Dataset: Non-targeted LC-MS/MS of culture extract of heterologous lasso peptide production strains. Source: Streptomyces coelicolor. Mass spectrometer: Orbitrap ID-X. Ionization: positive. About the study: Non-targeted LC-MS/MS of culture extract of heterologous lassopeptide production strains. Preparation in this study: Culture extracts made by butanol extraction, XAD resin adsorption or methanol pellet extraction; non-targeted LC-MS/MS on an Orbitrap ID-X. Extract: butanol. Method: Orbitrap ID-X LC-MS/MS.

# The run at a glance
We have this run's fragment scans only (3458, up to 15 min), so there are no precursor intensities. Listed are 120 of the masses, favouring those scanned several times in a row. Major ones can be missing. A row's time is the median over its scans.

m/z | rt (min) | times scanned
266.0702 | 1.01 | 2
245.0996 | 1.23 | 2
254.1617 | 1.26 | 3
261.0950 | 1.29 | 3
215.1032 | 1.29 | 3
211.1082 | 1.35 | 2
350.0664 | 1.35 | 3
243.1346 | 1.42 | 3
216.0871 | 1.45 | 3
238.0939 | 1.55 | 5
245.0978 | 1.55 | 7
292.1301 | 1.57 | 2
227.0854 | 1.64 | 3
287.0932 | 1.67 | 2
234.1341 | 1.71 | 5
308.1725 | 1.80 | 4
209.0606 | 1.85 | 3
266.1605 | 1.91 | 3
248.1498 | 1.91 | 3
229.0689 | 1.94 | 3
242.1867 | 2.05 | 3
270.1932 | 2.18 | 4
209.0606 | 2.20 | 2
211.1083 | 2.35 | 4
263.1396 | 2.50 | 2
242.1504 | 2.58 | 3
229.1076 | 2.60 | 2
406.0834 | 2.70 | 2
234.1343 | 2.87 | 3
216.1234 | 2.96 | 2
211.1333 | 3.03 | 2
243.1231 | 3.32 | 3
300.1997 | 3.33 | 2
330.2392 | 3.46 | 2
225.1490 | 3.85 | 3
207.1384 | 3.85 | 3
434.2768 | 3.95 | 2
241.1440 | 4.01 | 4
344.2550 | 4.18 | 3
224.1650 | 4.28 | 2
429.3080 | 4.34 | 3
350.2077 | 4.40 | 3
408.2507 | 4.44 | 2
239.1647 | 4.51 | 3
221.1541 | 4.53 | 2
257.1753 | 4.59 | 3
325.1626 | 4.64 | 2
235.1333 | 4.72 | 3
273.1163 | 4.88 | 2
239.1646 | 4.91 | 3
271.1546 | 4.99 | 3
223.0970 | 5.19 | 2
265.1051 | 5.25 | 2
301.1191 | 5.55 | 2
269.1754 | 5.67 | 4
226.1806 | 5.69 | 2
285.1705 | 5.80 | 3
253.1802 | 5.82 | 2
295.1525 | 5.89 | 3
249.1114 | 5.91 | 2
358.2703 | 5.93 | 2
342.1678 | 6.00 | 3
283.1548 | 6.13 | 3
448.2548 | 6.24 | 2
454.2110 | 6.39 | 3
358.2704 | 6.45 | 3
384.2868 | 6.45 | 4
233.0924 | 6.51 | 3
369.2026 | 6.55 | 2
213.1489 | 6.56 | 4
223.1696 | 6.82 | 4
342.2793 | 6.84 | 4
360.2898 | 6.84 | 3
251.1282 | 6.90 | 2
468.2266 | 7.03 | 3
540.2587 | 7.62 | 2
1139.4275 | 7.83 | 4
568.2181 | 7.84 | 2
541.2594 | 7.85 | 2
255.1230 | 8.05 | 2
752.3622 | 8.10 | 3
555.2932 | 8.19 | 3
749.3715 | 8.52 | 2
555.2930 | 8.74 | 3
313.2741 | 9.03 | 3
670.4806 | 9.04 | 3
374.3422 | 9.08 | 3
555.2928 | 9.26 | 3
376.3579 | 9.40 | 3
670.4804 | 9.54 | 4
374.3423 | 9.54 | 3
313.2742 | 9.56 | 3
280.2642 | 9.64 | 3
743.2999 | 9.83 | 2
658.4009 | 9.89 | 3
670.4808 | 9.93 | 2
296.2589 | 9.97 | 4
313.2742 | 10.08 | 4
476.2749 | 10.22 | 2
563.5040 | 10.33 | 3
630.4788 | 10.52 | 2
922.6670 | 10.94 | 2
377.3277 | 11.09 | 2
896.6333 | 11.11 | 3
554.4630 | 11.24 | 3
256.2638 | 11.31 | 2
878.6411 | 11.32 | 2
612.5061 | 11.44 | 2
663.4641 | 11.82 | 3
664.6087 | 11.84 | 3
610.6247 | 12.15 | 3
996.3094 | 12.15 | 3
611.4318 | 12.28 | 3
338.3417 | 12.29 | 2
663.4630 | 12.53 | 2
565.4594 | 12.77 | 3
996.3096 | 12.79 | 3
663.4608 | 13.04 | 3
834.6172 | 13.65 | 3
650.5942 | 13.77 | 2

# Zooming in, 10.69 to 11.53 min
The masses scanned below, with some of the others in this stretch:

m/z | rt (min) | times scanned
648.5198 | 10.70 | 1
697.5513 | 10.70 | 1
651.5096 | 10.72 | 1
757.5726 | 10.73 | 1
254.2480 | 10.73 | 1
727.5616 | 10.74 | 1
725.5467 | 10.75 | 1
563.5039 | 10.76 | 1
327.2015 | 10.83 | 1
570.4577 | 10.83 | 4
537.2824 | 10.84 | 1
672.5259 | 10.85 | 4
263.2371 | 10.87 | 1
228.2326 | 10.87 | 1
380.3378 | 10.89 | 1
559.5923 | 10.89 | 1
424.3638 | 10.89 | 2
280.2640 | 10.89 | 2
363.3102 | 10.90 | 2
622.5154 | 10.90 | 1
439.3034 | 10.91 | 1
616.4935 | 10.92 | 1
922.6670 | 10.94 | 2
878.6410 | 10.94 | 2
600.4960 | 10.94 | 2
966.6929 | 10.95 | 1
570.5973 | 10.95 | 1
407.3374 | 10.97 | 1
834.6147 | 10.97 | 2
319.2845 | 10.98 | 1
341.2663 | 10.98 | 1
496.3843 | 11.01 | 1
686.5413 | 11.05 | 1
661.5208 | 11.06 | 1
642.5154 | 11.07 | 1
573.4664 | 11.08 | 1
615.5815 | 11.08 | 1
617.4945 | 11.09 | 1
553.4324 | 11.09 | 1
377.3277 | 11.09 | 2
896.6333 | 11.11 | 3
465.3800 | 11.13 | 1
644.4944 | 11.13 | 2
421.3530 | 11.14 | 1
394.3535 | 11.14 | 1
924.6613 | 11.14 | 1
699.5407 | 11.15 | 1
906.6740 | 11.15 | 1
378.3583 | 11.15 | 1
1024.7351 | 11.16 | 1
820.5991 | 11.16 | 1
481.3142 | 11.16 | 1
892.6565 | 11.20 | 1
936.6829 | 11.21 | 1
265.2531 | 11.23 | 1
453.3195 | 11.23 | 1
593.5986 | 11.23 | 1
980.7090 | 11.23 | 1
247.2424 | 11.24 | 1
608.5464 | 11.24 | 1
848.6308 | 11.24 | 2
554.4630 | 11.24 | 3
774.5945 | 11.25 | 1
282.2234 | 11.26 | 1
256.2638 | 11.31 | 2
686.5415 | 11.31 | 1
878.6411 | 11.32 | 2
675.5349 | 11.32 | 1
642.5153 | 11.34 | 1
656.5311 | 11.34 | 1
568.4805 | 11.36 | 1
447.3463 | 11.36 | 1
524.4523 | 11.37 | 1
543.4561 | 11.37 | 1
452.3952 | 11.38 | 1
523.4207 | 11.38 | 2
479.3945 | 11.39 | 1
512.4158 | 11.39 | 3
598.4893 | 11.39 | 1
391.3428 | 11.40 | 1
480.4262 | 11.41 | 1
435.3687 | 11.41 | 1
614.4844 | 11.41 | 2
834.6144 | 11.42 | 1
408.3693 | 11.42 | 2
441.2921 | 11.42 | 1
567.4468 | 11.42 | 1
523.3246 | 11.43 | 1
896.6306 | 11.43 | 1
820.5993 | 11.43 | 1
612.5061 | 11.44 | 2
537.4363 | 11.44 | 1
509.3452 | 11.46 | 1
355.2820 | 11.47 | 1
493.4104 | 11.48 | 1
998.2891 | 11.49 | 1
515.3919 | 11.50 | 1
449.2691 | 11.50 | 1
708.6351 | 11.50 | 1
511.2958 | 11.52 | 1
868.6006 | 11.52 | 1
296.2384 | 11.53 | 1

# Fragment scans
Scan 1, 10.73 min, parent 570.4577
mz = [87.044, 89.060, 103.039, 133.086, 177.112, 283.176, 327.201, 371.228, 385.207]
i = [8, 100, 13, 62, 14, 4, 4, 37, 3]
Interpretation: C29H64NO9+; most likely C29H60O9 as [M+NH4]+. No structure assigned.
Candidates for C29H60O9 [M+NH4]+, with the chance of each:
  CCCCCCCCCCCC(C)OCCOCCOCCOCCOCCOCCOCCOCCO, p=0.26
  CCCCCCCCCCCCCOCCOCCOCCOCCOCCOCCOCCOCCO, p=0.14
  CCCCCCCCCCC(CC)OCCOCCOCCOCCOCCOCCOCCOCCO (in silico), p=0.04
  CCCCCCC(CCCCCC)OCCOCCOCCOCCOCCOCCOCCOCCO (in silico), p=0.03
  none of these, p=0.53
Peak assignments:
  87.044: C4H7O2+
  89.060: C4H9O2+
  103.039: C4H7O3+
  133.086: C6H13O3+
  177.112: C8H17O4+
  283.176: C12H27O7+
  327.201: C14H31O8+
  371.228: C16H35O9+

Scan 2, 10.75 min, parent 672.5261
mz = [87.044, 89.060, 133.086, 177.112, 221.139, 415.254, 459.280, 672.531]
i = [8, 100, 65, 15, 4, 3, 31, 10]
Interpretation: C34H74NO11+; most likely C34H70O11 as [M+NH4]+. No structure assigned. Class: Organooxygen compounds.
Candidates for C34H70O11 [M+NH4]+, with the chance of each:
  CCCCCCCCCCCCCCOCCOCCOCCOCCOCCOCCOCCOCCOCCOCCO, p=0.28
  CCCCCCCCCCCCC(C)OCCOCCOCCOCCOCCOCCOCCOCCOCCOCCO (in silico), p=0.05
  none of these, p=0.67
Peak assignments:
  87.044: C4H7O2+
  89.060: C4H9O2+
  133.086: C6H13O3+
  177.112: C8H17O4+
  459.280: C20H43O11+
  672.531: precursor

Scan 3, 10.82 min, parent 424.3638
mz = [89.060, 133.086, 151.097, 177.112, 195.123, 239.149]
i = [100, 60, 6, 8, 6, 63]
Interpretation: Likely Laureth-5, CCCCCCCCCCCCOCCOCCOCCOCCOCCO or a close isomer (C22H46O6, [M+NH4]+).
Candidates for C22H46O6 [M+NH4]+, with the chance of each:
  Laureth-5, CCCCCCCCCCCCOCCOCCOCCOCCOCCO, p=0.27
  CCCCCCCCCCC(C)OCCOCCOCCOCCOCCO, p=0.17
  CCCCCCCCCC(CC)OCCOCCOCCOCCOCCO, p=0.09
  CCCCCCCC(CCCC)OCCOCCOCCOCCOCCO, p=0.04
  none of these, p=0.43
Peak assignments:
  151.097: C6H15O4+
  195.123: C8H19O5+
  239.149: C10H23O6+

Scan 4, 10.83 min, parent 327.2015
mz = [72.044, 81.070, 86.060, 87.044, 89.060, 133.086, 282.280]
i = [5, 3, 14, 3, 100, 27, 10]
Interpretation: C14H30O8, seen as [M+H]+; assigned to heptaethylene glycol, OCCOCCOCCOCCOCCOCCOCCO. Class: Organooxygen compounds.
Candidates for C14H30O8 [M+H]+, with the chance of each:
  heptaethylene glycol, OCCOCCOCCOCCOCCOCCOCCO, p=0.94
  none of these, p=0.06
Peak assignments:
  89.060: C4H9O2+ (piece *CCOCCO)
  133.086: C6H13O3+ (piece *CCOCCOCCO)

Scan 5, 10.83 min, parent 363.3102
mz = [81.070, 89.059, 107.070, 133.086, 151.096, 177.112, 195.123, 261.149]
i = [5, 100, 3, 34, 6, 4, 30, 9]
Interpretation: C20H43O5+; most likely C20H42O5 as [M+H]+. No structure assigned. Class: Organooxygen compounds.
Peak assignments:
  81.070: C6H9+
  151.096: C6H15O4+
  195.123: C8H19O5+

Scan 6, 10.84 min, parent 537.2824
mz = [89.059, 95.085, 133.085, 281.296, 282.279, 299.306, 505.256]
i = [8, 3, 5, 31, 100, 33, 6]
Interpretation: Small ions: 89.059 C4H9O2+. Ranked ion formulas (unconfirmed): C27H41N2O9+ 0.20.

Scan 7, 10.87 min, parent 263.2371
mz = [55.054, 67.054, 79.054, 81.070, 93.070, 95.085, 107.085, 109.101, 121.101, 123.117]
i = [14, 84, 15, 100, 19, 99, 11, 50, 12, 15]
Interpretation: Ion formula C18H31O+; adduct and structure open. Class: Fatty Acyls.
Peak assignments:
  55.054: C4H7+
  67.054: C5H7+
  79.054: C6H7+
  81.070: C6H9+
  93.070: C7H9+
  95.085: C7H11+
  107.085: C8H11+
  109.101: C8H13+
  121.101: C9H13+
  123.117: C9H15+

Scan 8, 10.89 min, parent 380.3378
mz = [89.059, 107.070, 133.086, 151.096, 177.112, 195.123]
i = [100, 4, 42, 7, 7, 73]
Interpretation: Appears at about the same time as scan 5, and the two masses fit one molecule, C20H42O5, as [M+H]+ there and [M+NH4]+ here. [M+NH4]+ of C20H42O5; a weak lead is 3,6,9,12-Tetraoxatetracosan-1-ol, CCCCCCCCCCCCOCCOCCOCCOCCO or something close to it. Class: Organooxygen compounds.
Peak assignments:
  107.070: C4H11O3+
  151.096: C6H15O4+
  195.123: C8H19O5+

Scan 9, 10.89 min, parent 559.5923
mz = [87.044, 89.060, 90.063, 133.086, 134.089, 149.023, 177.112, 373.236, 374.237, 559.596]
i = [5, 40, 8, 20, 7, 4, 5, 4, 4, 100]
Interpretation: Small ions: 133.086 C6H13O3+, 89.060 C4H9O2+, 87.044 C4H7O2+. Possible markers: 133.086 (polyethylene glycol unit), 89.060 (polyethylene glycol unit).

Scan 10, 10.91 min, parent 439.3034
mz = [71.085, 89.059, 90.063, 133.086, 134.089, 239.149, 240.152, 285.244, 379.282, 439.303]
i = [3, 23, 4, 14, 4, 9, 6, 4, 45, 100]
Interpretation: C23H44NaO6+; most likely C23H44O6 as [M+Na]+. No structure assigned.
Peak assignments:
  71.085: C5H11+
  239.149: C10H23O6+
  379.282: C21H40NaO4+ (loss of C2H4O2)
  439.303: precursor

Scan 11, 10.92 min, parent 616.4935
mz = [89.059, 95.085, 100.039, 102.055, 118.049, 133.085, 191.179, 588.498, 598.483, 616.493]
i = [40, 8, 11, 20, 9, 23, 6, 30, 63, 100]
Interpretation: C38H66NO5+; most likely C38H65NO5 as [M+H]+. No structure assigned.
Peak assignments:
  95.085: C7H11+
  100.039: C4H6NO2+
  102.055: C4H8NO2+
  118.049: C4H8NO3+
  191.179: C14H23+
  588.498: C37H66NO4+ (loss of CO)
  598.483: C38H64NO4+ (loss of H2O)
  616.493: precursor

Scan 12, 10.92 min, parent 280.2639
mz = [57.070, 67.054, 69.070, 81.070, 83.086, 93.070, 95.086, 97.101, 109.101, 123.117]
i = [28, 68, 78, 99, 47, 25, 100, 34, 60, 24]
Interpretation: Ion formula C18H34NO+; adduct and structure open. Class: Fatty Acyls.
Peak assignments:
  57.070: C4H9+
  67.054: C5H7+
  69.070: C5H9+
  81.070: C6H9+
  83.086: C6H11+
  93.070: C7H9+
  95.086: C7H11+
  97.101: C7H13+
  109.101: C8H13+
  123.117: C9H15+

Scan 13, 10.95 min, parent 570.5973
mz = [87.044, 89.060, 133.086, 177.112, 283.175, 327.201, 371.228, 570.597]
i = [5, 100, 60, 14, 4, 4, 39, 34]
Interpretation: Small ions: 133.086 C6H13O3+, 89.060 C4H9O2+, 87.044 C4H7O2+. Possible markers: 133.086 (polyethylene glycol unit), 89.060 (polyethylene glycol unit).

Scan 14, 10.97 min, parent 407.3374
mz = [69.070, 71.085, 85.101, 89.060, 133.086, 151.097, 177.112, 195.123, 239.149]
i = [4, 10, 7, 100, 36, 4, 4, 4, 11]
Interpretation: Appears at about the same time as scan 3, and the two masses fit one molecule, C22H46O6, as [M+NH4]+ there and [M+H]+ here. Formula C22H46O6, ion [M+H]+. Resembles Laureth-5 (CCCCCCCCCCCCOCCOCCOCCOCCOCCO) but not peak for peak; possibly an isomer. Chain isomers are possible.
Peak assignments:
  69.070: C5H9+
  71.085: C5H11+
  85.101: C6H13+
  151.097: C6H15O4+
  195.123: C8H19O5+
  239.149: C10H23O6+

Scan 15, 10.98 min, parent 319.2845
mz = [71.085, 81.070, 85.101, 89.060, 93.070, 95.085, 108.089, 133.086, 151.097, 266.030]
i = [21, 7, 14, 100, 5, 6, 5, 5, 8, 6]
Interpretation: C18H38O4, [M+H]+: Triethylene Glycol Monododecyl Ether or an isomer (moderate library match). CCCCCCCCCCCCOCCOCCOCCO The spectrum does not place double bonds or branches.
Peak assignments:
  71.085: C5H11+
  85.101: C6H13+
  151.097: C6H15O4+

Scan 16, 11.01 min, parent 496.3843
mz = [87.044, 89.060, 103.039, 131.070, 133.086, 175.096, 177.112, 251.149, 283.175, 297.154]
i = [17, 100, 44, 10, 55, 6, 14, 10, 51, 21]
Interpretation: C25H54NO8+; most likely C25H50O8 as [M+NH4]+. No structure assigned. Class: Carboxylic acids and derivatives.
Candidates for C25H50O8 [M+NH4]+, with the chance of each:
  CCCCCCCCCCCCCOCCOCCOCCOCCOCCOCC(=O)O, p=0.07
  CCCCCCCCCCCCCOC(=O)COCCOCCOCCOCCOCCO (in silico), p=0.03
  none of these, p=0.90
Peak assignments:
  87.044: C4H7O2+
  89.060: C4H9O2+
  103.039: C4H7O3+
  131.070: C6H11O3+
  133.086: C6H13O3+
  175.096: C8H15O4+
  177.112: C8H17O4+
  251.149: C11H23O6+
  283.175: C12H27O7+
  297.154: C12H25O8+

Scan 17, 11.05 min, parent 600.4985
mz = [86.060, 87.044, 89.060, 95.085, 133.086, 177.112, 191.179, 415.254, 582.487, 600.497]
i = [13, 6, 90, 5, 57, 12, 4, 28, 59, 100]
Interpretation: Tentatively the lipid Cer 36:3;O3 (C36H67NO4, [M+Na]+).
Peak assignments:
  86.060: C4H8NO+
  87.044: C4H7O2+
  95.085: C7H11+
  582.487: C36H65NNaO3+ (loss of H2O)
  600.497: precursor

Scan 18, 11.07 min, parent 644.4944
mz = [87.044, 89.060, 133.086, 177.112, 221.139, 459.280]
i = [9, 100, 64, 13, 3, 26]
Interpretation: C32H70NO11+; most likely C32H66O11 as [M+NH4]+. No structure assigned. Class: Organooxygen compounds.
Candidates for C32H66O11 [M+NH4]+, with the chance of each:
  CCCCCCCCCCCCOCCOCCOCCOCCOCCOCCOCCOCCOCCOCCO, p=0.37
  CC(C)CC(C)CC(CC(C)C)OCCOCCOCCOCCOCCOCCOCCOCCOCCOCCO, p=0.06
  CCCCCCCCCCC(C)OCCOCCOCCOCCOCCOCCOCCOCCOCCOCCO (in silico), p=0.04
  none of these, p=0.53
Peak assignments:
  87.044: C4H7O2+
  89.060: C4H9O2+
  133.086: C6H13O3+
  177.112: C8H17O4+
  459.280: C20H43O11+

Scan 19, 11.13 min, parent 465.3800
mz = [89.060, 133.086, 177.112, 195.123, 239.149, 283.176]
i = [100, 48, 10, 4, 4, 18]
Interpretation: C25H53O7+; most likely C25H52O7 as [M+H]+. No structure assigned. Class: Organooxygen compounds.
Candidates for C25H52O7 [M+H]+, with the chance of each:
  CCCCCCCCCCCCCOCCOCCOCCOCCOCCOCCO, p=0.18
  CCCCCCCCCCCC(C)OCCOCCOCCOCCOCCOCCO (in silico), p=0.09
  none of these, p=0.73
Peak assignments:
  239.149: C10H23O6+
  283.176: C12H27O7+

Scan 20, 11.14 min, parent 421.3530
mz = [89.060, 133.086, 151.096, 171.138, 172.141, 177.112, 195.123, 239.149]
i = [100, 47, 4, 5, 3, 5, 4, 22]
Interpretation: C23H49O6+; most likely C23H48O6 as [M+H]+. No structure assigned. Class: Organooxygen compounds.
Candidates for C23H48O6 [M+H]+, with the chance of each:
  2-[2-[2-[2-(2-tridecoxyethoxy)ethoxy]ethoxy]ethoxy]ethanol, CCCCCCCCCCCCCOCCOCCOCCOCCOCCO, p=0.16
  CCCCCCCCCCCC(C)OCCOCCOCCOCCOCCO (in silico), p=0.08
  none of these, p=0.76
Peak assignments:
  151.096: C6H15O4+
  171.138: C10H19O2+
  195.123: C8H19O5+
  239.149: C10H23O6+

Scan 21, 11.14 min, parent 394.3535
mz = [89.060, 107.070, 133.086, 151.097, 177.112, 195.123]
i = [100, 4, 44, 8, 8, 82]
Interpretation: C21H48NO5+; most likely C21H44O5 as [M+NH4]+. No structure assigned. Class: Organooxygen compounds.
Candidates for C21H44O5 [M+NH4]+, with the chance of each:
  2-[2-[2-(2-tridecoxyethoxy)ethoxy]ethoxy]ethanol, CCCCCCCCCCCCCOCCOCCOCCOCCO, p=0.13
  2-[2-[2-(2-tridecan-7-yloxyethoxy)ethoxy]ethoxy]ethanol, CCCCCCC(CCCCCC)OCCOCCOCCOCCO, p=0.06
  CCCCCCCCCCCC(C)OCCOCCOCCOCCO (in silico), p=0.04
  none of these, p=0.77
Peak assignments:
  107.070: C4H11O3+
  151.097: C6H15O4+
  195.123: C8H19O5+

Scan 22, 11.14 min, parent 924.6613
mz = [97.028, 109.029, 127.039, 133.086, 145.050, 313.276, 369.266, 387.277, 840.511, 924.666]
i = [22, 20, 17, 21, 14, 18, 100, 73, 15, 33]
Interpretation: Tentative composition C48H94NO15+.
Peak assignments:
  97.028: C5H5O2+
  109.029: C6H5O2+
  127.039: C6H7O3+
  133.086: C6H13O3+
  145.050: C6H9O4+
  313.276: C22H35N+•
  369.266: C24H35NO2+•
  387.277: C24H37NO3+•
  924.666: precursor

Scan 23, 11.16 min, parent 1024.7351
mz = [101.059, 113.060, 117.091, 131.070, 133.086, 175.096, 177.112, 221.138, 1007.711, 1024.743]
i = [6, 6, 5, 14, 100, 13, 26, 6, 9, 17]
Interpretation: Small ions: 133.086 C6H13O3+, 131.070 C6H11O3+, 117.091 C6H13O2+, 113.060 C6H9O2+, 101.059 C5H9O2+. Possible markers: 133.086 (polyethylene glycol unit).

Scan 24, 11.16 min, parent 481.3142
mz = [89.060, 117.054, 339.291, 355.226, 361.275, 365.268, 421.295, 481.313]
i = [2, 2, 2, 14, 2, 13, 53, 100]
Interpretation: C25H46NaO7+; most likely C25H46O7 as [M+Na]+. No structure assigned. Class: Fatty Acyls.
Candidates for C25H46O7 [M+Na]+, with the chance of each:
  CCCCCCCCCCCCCCCC(CC(=O)OC(CO)COC(C)=O)OC(C)=O, p=0.10
  none of these, p=0.90
Peak assignments:
  365.268: C22H37O4+
  421.295: C25H41O5+
  481.313: precursor

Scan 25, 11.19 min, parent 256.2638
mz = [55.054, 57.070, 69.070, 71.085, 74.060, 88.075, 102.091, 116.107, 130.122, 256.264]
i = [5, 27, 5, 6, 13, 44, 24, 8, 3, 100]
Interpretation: C16H33NO, seen as [M+H]+. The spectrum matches Palmitamide, CCCCCCCCCCCCCCCC(N)=O (MSI level 2). Lipid shorthand: FA 16:0 amide. Chain, branch and double-bond positions are not determined.
Peak assignments:
  55.054: C4H7+
  57.070: C4H9+
  69.070: C5H9+
  71.085: C5H11+
  74.060: C3H8NO+
  88.075: C4H10NO+
  102.091: C5H12NO+
  116.107: C6H14NO+
  130.122: C7H16NO+
  256.264: precursor

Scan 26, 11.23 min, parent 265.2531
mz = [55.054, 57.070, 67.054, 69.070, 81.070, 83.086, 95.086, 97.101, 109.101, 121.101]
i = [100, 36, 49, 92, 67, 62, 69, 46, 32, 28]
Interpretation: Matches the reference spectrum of FA 18:1: C18H34O2, ion [M+H-H2O]+. Double-bond position and branching are not determined. Belongs to fatty acid.
Peak assignments:
  55.054: C4H7+
  57.070: C4H9+
  67.054: C5H7+
  69.070: C5H9+
  81.070: C6H9+
  83.086: C6H11+
  95.086: C7H11+
  97.101: C7H13+
  109.101: C8H13+
  121.101: C9H13+

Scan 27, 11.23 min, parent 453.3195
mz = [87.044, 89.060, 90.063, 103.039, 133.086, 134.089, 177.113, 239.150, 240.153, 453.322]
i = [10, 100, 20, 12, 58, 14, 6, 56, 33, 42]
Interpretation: Tentative composition C24H46NaO6+.
Candidates for C24H46O6 [M+Na]+, with the chance of each:
  Sorbitan stearate, CCCCCCCCCCCCCCCCCC(=O)OCC(O)C1OCC(O)C1O, p=0.17
  Diglyceryl monooleate, CCCCCCCCC=CCCCCCCCC(=O)OCC(O)COCC(O)CO, p=0.04
  2-(hydroxymethyl)-6-[(Z)-octadec-9-enoxy]oxane-3,4,5-triol, CCCCCCCCC=CCCCCCCCCOC1OC(CO)C(O)C(O)C1O, p=0.03
  none of these, p=0.76
Peak assignments:
  87.044: C4H7O2+
  103.039: C4H7O3+
  239.150: C10H23O6+
  453.322: precursor

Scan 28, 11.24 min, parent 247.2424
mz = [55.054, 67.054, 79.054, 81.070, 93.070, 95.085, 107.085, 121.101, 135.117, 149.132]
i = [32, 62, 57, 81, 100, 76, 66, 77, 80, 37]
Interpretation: Appears at about the same time as scan 26, and the two masses fit one molecule, C18H34O2, as [M+H-H2O]+ there and [M+H-2H2O]+ here. So this ion is probably C18H31+.
Peak assignments:
  55.054: C4H7+
  67.054: C5H7+
  79.054: C6H7+
  81.070: C6H9+
  93.070: C7H9+
  95.085: C7H11+
  107.085: C8H11+
  121.101: C9H13+
  135.117: C10H15+
  149.132: C11H17+ (loss of C7H14)

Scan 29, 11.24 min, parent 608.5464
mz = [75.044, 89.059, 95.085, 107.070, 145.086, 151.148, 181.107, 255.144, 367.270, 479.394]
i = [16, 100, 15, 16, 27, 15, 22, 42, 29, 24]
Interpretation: C34H74NO7+; most likely C34H70O7 as [M+NH4]+. No structure assigned.
Peak assignments:
  75.044: C3H7O2+
  95.085: C7H11+
  107.070: C4H11O3+
  145.086: C7H13O3+
  151.148: C11H19+
  181.107: C7H17O5+
  255.144: C10H23O7+
  367.270: C18H39O7+
  479.394: C26H55O7+

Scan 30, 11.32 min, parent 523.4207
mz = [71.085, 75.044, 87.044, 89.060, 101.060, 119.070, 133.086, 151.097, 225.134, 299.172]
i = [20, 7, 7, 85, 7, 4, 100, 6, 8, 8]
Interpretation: C28H59O8+; most likely C28H58O8 as [M+H]+. No structure assigned.
Candidates for C28H58O8 [M+H]+, with the chance of each:
  CCCCCCCCCCCCCCOCCOCCOCCOCCOCCOCCOCCO, p=0.40
  CCCCCCCCCCCCC(C)OCCOCCOCCOCCOCCOCCOCCO (in silico), p=0.04
  none of these, p=0.56
Peak assignments:
  71.085: C5H11+
  75.044: C3H7O2+
  87.044: C4H7O2+
  101.060: C5H9O2+
  119.070: C5H11O3+
  151.097: C6H15O4+
  225.134: C9H21O6+

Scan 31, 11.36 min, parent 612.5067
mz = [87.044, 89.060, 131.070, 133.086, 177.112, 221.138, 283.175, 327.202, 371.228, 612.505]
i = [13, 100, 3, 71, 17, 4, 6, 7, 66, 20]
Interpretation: C32H70NO9+; most likely C32H66O9 as [M+NH4]+. No structure assigned.
Candidates for C32H66O9 [M+NH4]+, with the chance of each:
  CCCCCCCCCCCCCCCCOCCOCCOCCOCCOCCOCCOCCOCCO, p=0.49
  CCCCCCCCCCCCCCC(C)OCCOCCOCCOCCOCCOCCOCCOCCO (in silico), p=0.03
  none of these, p=0.48
Peak assignments:
  87.044: C4H7O2+
  283.175: C12H27O7+
  327.202: C14H31O8+
  371.228: C16H35O9+
  612.505: precursor

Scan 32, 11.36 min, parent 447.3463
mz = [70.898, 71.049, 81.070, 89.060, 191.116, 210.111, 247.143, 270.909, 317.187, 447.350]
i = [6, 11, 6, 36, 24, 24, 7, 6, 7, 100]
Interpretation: Small ions: 89.060 C4H9O2+, 81.070 C6H9+, 71.049 C4H7O+. Possible markers: 89.060 (polyethylene glycol unit).

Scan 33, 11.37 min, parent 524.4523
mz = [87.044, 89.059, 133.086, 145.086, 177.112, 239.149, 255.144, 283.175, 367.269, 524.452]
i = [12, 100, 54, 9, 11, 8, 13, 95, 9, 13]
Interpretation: C28H62NO7+; most likely C28H58O7 as [M+NH4]+. No structure assigned.
Candidates for C28H58O7 [M+NH4]+, with the chance of each:
  CCCCCCCCCCCCCCCCOCCOCCOCCOCCOCCOCCO, p=0.45
  CCCCCCCCCCCCCCC(C)OCCOCCOCCOCCOCCOCCO (in silico), p=0.04
  none of these, p=0.51
Peak assignments:
  87.044: C4H7O2+
  145.086: C7H13O3+
  239.149: C10H23O6+
  255.144: C10H23O7+
  283.175: C12H27O7+
  367.269: C18H39O7+
  524.452: precursor

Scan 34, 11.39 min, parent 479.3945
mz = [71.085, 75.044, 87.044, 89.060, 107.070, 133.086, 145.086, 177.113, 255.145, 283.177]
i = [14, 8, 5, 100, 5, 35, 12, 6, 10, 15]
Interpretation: C26H55O7+; most likely C26H54O7 as [M+H]+. No structure assigned. Class: Organooxygen compounds.
Candidates for C26H54O7 [M+H]+, with the chance of each:
  3,6,9,12,15,18-Hexaoxadotriacontan-1-ol, CCCCCCCCCCCCCCOCCOCCOCCOCCOCCOCCO, p=0.29
  CCCCCCCCCCCCC(C)OCCOCCOCCOCCOCCOCCO (in silico), p=0.05
  none of these, p=0.66
Peak assignments:
  71.085: C5H11+
  75.044: C3H7O2+
  87.044: C4H7O2+
  107.070: C4H11O3+
  145.086: C7H13O3+
  255.145: C10H23O7+

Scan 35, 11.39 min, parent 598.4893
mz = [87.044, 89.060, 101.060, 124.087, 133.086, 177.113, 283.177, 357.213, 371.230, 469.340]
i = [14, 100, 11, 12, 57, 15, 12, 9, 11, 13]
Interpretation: C31H68NO9+; most likely C31H64O9 as [M+NH4]+. No structure assigned. Class: Glycerolipids.
Peak assignments:
  87.044: C4H7O2+
  101.060: C5H9O2+
  283.177: C15H25NO4+•

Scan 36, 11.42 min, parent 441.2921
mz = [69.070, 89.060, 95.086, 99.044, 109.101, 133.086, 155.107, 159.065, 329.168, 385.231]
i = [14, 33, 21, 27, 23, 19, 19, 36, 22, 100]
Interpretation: Small ions: 159.065 C7H11O4+, 155.107 C9H15O2+, 133.086 C6H13O3+, 109.101 C8H13+, 99.044 C5H7O2+, 95.086 C7H11+, 89.060 C4H9O2+, 69.070 C5H9+. Possible markers: 133.086 (polyethylene glycol unit), 89.060 (polyethylene glycol unit).

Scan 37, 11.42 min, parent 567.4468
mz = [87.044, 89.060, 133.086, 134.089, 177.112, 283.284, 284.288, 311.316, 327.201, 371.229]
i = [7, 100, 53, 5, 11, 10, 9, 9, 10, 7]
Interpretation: C30H63O9+; most likely C30H62O9 as [M+H]+. No structure assigned.
Peak assignments:
  87.044: C4H7O2+
  89.060: C4H9O2+
  133.086: C6H13O3+
  177.112: C8H17O4+
  327.201: C14H31O8+
  371.229: C16H35O9+

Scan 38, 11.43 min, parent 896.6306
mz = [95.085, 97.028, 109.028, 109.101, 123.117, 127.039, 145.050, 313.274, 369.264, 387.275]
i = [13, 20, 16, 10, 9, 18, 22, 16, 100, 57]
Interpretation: C46H90NO15+; most likely C46H86O15 as [M+NH4]+. No structure assigned.
Peak assignments:
  95.085: C7H11+
  97.028: C5H5O2+
  109.028: C6H5O2+
  109.101: C8H13+
  123.117: C9H15+
  127.039: C6H7O3+
  145.050: C6H9O4+
  313.274: C19H37O3+
  369.264: C21H37O5+
  387.275: C21H39O6+

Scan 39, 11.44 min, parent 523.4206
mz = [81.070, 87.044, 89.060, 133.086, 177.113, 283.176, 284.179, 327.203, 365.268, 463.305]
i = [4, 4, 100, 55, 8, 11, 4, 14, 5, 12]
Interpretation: C28H59O8+; most likely C28H58O8 as [M+H]+. No structure assigned.
Candidates for C28H58O8 [M+H]+, with the chance of each:
  CCCCCCCCCCCCCCOCCOCCOCCOCCOCCOCCOCCO, p=0.40
  CCCCCCCCCCCCC(C)OCCOCCOCCOCCOCCOCCOCCO (in silico), p=0.04
  none of these, p=0.56
Peak assignments:
  283.176: C12H27O7+

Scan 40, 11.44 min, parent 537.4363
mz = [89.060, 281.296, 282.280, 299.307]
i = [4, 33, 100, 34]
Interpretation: Tentative composition C29H61O8+. Another ion of the same compound would help confirm this. Some main peaks are unassigned, so the spectrum may be mixed.

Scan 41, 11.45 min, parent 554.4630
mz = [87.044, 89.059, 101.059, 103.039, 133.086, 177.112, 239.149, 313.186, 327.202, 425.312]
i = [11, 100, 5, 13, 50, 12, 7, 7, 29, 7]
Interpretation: C29H64NO8+; most likely C29H60O8 as [M+NH4]+. No structure assigned.
Candidates for C29H60O8 [M+NH4]+, with the chance of each:
  CCCCCCCCCCCCCCCOCCOCCOCCOCCOCCOCCOCCO, p=0.24
  CCCCCCCCCCCCCC(C)OCCOCCOCCOCCOCCOCCOCCO (in silico), p=0.06
  none of these, p=0.70
Peak assignments:
  87.044: C4H7O2+
  101.059: C5H9O2+
  103.039: C4H7O3+
  239.149: C10H23O6+
  313.186: C13H29O8+
  327.202: C14H31O8+
  425.312: C21H45O8+

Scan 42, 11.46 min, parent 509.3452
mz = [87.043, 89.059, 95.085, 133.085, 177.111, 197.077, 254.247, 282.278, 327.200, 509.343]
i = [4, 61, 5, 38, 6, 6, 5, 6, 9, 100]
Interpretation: Small ions: 95.085 C7H11+, 89.059 C4H9O2+, 87.043 C4H7O2+. Possible markers: 89.059 (polyethylene glycol unit). Ranked ion formulas (unconfirmed): C24H49N2O9+ 0.14.

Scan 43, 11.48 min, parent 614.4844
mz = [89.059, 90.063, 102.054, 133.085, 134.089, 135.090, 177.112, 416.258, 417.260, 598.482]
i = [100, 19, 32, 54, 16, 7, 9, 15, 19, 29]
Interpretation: Tentative composition C31H68NO10+. Class: Organooxygen compounds.
Peak assignments:
  89.059: C4H9O2+
  133.085: C6H13O3+
  177.112: C8H17O4+

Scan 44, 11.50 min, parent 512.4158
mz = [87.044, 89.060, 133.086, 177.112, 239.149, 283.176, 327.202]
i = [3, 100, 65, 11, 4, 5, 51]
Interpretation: C26H58NO8+; most likely C26H54O8 as [M+NH4]+. No structure assigned. Class: Organooxygen compounds.
Peak assignments:
  89.060: C4H9O2+
  133.086: C6H13O3+
  177.112: C8H17O4+
  239.149: C10H23O6+
  283.176: C12H27O7+
  327.202: C14H31O8+

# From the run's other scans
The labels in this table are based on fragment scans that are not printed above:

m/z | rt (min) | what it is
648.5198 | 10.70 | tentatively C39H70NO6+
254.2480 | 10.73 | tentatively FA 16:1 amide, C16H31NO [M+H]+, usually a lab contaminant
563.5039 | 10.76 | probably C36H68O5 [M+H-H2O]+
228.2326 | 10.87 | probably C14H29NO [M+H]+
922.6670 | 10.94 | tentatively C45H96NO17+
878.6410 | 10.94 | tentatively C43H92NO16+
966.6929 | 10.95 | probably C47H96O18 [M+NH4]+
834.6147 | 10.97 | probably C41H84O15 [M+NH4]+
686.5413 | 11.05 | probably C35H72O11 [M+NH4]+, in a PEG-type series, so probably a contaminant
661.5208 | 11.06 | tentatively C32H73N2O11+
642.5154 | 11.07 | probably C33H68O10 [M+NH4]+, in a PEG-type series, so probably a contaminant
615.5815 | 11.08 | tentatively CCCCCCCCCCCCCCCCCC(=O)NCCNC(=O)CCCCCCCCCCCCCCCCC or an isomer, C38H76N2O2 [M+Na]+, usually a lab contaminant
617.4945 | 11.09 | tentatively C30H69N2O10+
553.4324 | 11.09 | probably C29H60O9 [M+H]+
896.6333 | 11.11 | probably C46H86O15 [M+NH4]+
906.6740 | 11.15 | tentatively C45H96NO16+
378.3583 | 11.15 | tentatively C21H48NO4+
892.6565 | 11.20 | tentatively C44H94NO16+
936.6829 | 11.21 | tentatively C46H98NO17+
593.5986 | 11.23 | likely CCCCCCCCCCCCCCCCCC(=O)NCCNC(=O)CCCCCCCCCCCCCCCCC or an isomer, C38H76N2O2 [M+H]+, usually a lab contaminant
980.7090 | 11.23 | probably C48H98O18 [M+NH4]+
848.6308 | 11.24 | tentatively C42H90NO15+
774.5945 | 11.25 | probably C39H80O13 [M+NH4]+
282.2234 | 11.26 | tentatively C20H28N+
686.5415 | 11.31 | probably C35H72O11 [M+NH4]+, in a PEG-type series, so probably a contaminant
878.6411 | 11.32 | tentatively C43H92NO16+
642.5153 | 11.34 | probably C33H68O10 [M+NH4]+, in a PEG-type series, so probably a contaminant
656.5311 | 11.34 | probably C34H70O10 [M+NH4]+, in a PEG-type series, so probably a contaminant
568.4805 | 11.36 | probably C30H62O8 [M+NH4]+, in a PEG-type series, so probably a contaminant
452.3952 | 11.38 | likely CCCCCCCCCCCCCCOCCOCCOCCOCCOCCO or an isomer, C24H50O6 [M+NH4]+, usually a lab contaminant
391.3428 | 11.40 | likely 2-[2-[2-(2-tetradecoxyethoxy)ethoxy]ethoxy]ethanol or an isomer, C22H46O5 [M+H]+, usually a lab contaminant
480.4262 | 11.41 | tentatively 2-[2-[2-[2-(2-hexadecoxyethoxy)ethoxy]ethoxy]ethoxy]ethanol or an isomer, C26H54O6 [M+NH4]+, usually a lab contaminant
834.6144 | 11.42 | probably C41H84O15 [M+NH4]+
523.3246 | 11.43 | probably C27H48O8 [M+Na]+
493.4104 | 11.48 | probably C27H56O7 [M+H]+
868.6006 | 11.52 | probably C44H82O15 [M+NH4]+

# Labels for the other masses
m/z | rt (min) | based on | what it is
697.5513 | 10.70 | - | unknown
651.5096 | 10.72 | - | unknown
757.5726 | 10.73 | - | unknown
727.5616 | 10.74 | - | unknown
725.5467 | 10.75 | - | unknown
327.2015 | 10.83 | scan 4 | heptaethylene glycol, C14H30O8 [M+H]+, usually a lab contaminant
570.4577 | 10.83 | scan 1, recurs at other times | probably C29H60O9 [M+NH4]+ (perhaps background, or a peak's tail)
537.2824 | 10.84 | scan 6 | unknown
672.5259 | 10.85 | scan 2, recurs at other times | probably C34H70O11 [M+NH4]+ (perhaps background, or a peak's tail)
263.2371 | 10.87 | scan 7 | C18H31O+
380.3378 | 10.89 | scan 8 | tentatively 3,6,9,12-Tetraoxatetracosan-1-ol or an isomer, C20H42O5 [M+NH4]+, usually a lab contaminant
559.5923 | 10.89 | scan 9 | unknown
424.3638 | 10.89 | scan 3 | likely Laureth-5 or an isomer, C22H46O6 [M+NH4]+, usually a lab contaminant
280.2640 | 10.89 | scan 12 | C18H34NO+
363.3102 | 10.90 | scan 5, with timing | probably [M+H]+ of the molecule that gives 380.3378 (tentatively 3,6,9,12-Tetraoxatetracosan-1-ol or an isomer), usually a lab contaminant
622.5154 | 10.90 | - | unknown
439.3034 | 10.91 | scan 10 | probably C23H44O6 [M+Na]+
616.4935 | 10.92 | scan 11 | probably C38H65NO5 [M+H]+
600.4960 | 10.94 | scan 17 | tentatively Cer 36:3;O3, C36H67NO4 [M+Na]+
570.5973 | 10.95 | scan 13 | unknown
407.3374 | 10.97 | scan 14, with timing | probably [M+H]+ of the molecule that gives 424.3638 (likely Laureth-5 or an isomer), usually a lab contaminant
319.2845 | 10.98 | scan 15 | tentatively Triethylene Glycol Monododecyl Ether or an isomer, C18H38O4 [M+H]+, usually a lab contaminant
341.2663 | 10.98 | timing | probably [M+Na]+ of the molecule that gives 319.2845 (tentatively Triethylene Glycol Monododecyl Ether or an isomer), usually a lab contaminant
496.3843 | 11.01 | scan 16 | probably C25H50O8 [M+NH4]+
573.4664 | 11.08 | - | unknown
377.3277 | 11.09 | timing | probably [M+H]+ of the molecule that gives 394.3535 (C21H44O5)
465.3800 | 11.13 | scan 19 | probably C25H52O7 [M+H]+
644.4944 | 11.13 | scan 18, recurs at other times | probably C32H66O11 [M+NH4]+ (perhaps background, or a peak's tail)
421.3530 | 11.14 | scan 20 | probably C23H48O6 [M+H]+
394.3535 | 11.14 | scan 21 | probably C21H44O5 [M+NH4]+
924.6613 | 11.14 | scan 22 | tentatively C48H94NO15+
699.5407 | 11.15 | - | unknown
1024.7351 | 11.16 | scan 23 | unknown
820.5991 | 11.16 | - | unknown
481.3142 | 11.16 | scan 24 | probably C25H46O7 [M+Na]+
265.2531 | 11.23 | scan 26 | putatively FA 18:1, C18H34O2 [M+H-H2O]+
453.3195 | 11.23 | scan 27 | tentatively C24H46NaO6+
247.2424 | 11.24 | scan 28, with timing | probably [M+H-2H2O]+ of the molecule that gives 265.2531 (putatively FA 18:1)
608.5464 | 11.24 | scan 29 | probably C34H70O7 [M+NH4]+
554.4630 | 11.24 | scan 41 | probably C29H60O8 [M+NH4]+, in a PEG-type series, so probably a contaminant
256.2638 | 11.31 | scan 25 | putatively Palmitamide or an isomer, C16H33NO [M+H]+, usually a lab contaminant
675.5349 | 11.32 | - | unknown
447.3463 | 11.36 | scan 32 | unknown
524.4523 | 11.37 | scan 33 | probably C28H58O7 [M+NH4]+, in a PEG-type series, so probably a contaminant
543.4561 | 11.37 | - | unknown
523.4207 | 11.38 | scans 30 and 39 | probably C28H58O8 [M+H]+
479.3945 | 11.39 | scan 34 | probably C26H54O7 [M+H]+
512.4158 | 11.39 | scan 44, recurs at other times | probably C26H54O8 [M+NH4]+ (perhaps background, or a peak's tail)
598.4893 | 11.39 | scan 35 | probably C31H64O9 [M+NH4]+, in a PEG-type series, so probably a contaminant
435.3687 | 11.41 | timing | probably [M+H]+ of the molecule that gives 452.3952 (likely CCCCCCCCCCCCCCOCCOCCOCCOCCOCCO or an isomer), usually a lab contaminant
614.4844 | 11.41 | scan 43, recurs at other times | tentatively C31H68NO10+ (perhaps background, or a peak's tail)
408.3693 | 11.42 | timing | probably [M+NH4]+ of the molecule that gives 391.3428 (C22H46O5), usually a lab contaminant
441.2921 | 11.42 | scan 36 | unknown
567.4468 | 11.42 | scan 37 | probably C30H62O9 [M+H]+
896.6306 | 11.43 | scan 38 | probably C46H86O15 [M+NH4]+
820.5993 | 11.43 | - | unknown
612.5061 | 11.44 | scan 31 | probably C32H66O9 [M+NH4]+, in a PEG-type series, so probably a contaminant
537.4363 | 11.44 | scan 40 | tentatively C29H61O8+ (the spectrum may be mixed)
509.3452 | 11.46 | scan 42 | unknown
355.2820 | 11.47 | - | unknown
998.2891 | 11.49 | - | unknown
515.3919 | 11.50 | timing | probably [M+Na]+ of the molecule that gives 493.4104 (C27H56O7)
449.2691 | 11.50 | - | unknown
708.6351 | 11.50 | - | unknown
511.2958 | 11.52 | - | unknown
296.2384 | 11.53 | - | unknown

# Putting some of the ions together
- At 10.89 min, 2 masses probably come from one molecule, tentatively 3,6,9,12-Tetraoxatetracosan-1-ol or an isomer (C20H42O5), usually a lab contaminant: 380.3378 [M+NH4]+ and 363.3102 [M+H]+.
- At 10.89 min, 2 masses probably come from one molecule, likely Laureth-5 or an isomer (C22H46O6), usually a lab contaminant: 424.3638 [M+NH4]+ and 407.3374 [M+H]+.
- At 10.98 min, 2 masses probably come from one molecule, tentatively Triethylene Glycol Monododecyl Ether or an isomer (C18H38O4), usually a lab contaminant: 319.2845 [M+H]+ and 341.2663 [M+Na]+.
- At 11.14 min, 2 masses probably come from one molecule, C21H44O5: 394.3535 [M+NH4]+ and 377.3277 [M+H]+.
- At 11.23 min, 2 masses probably come from one molecule, putatively FA 18:1 (C18H34O2): 265.2531 [M+H-H2O]+ and 247.2424 [M+H-2H2O]+.
- At 11.38 min, 2 masses probably come from one molecule, likely CCCCCCCCCCCCCCOCCOCCOCCOCCOCCO or an isomer (C24H50O6), usually a lab contaminant: 452.3952 [M+NH4]+ and 435.3687 [M+H]+.
- At 11.40 min, 2 masses probably come from one molecule, likely 2-[2-[2-(2-tetradecoxyethoxy)ethoxy]ethoxy]ethanol or an isomer (C22H46O5), usually a lab contaminant: 391.3428 [M+H]+ and 408.3693 [M+NH4]+.
- At 11.48 min, 2 masses probably come from one molecule, C27H56O7: 493.4104 [M+H]+ and 515.3919 [M+Na]+.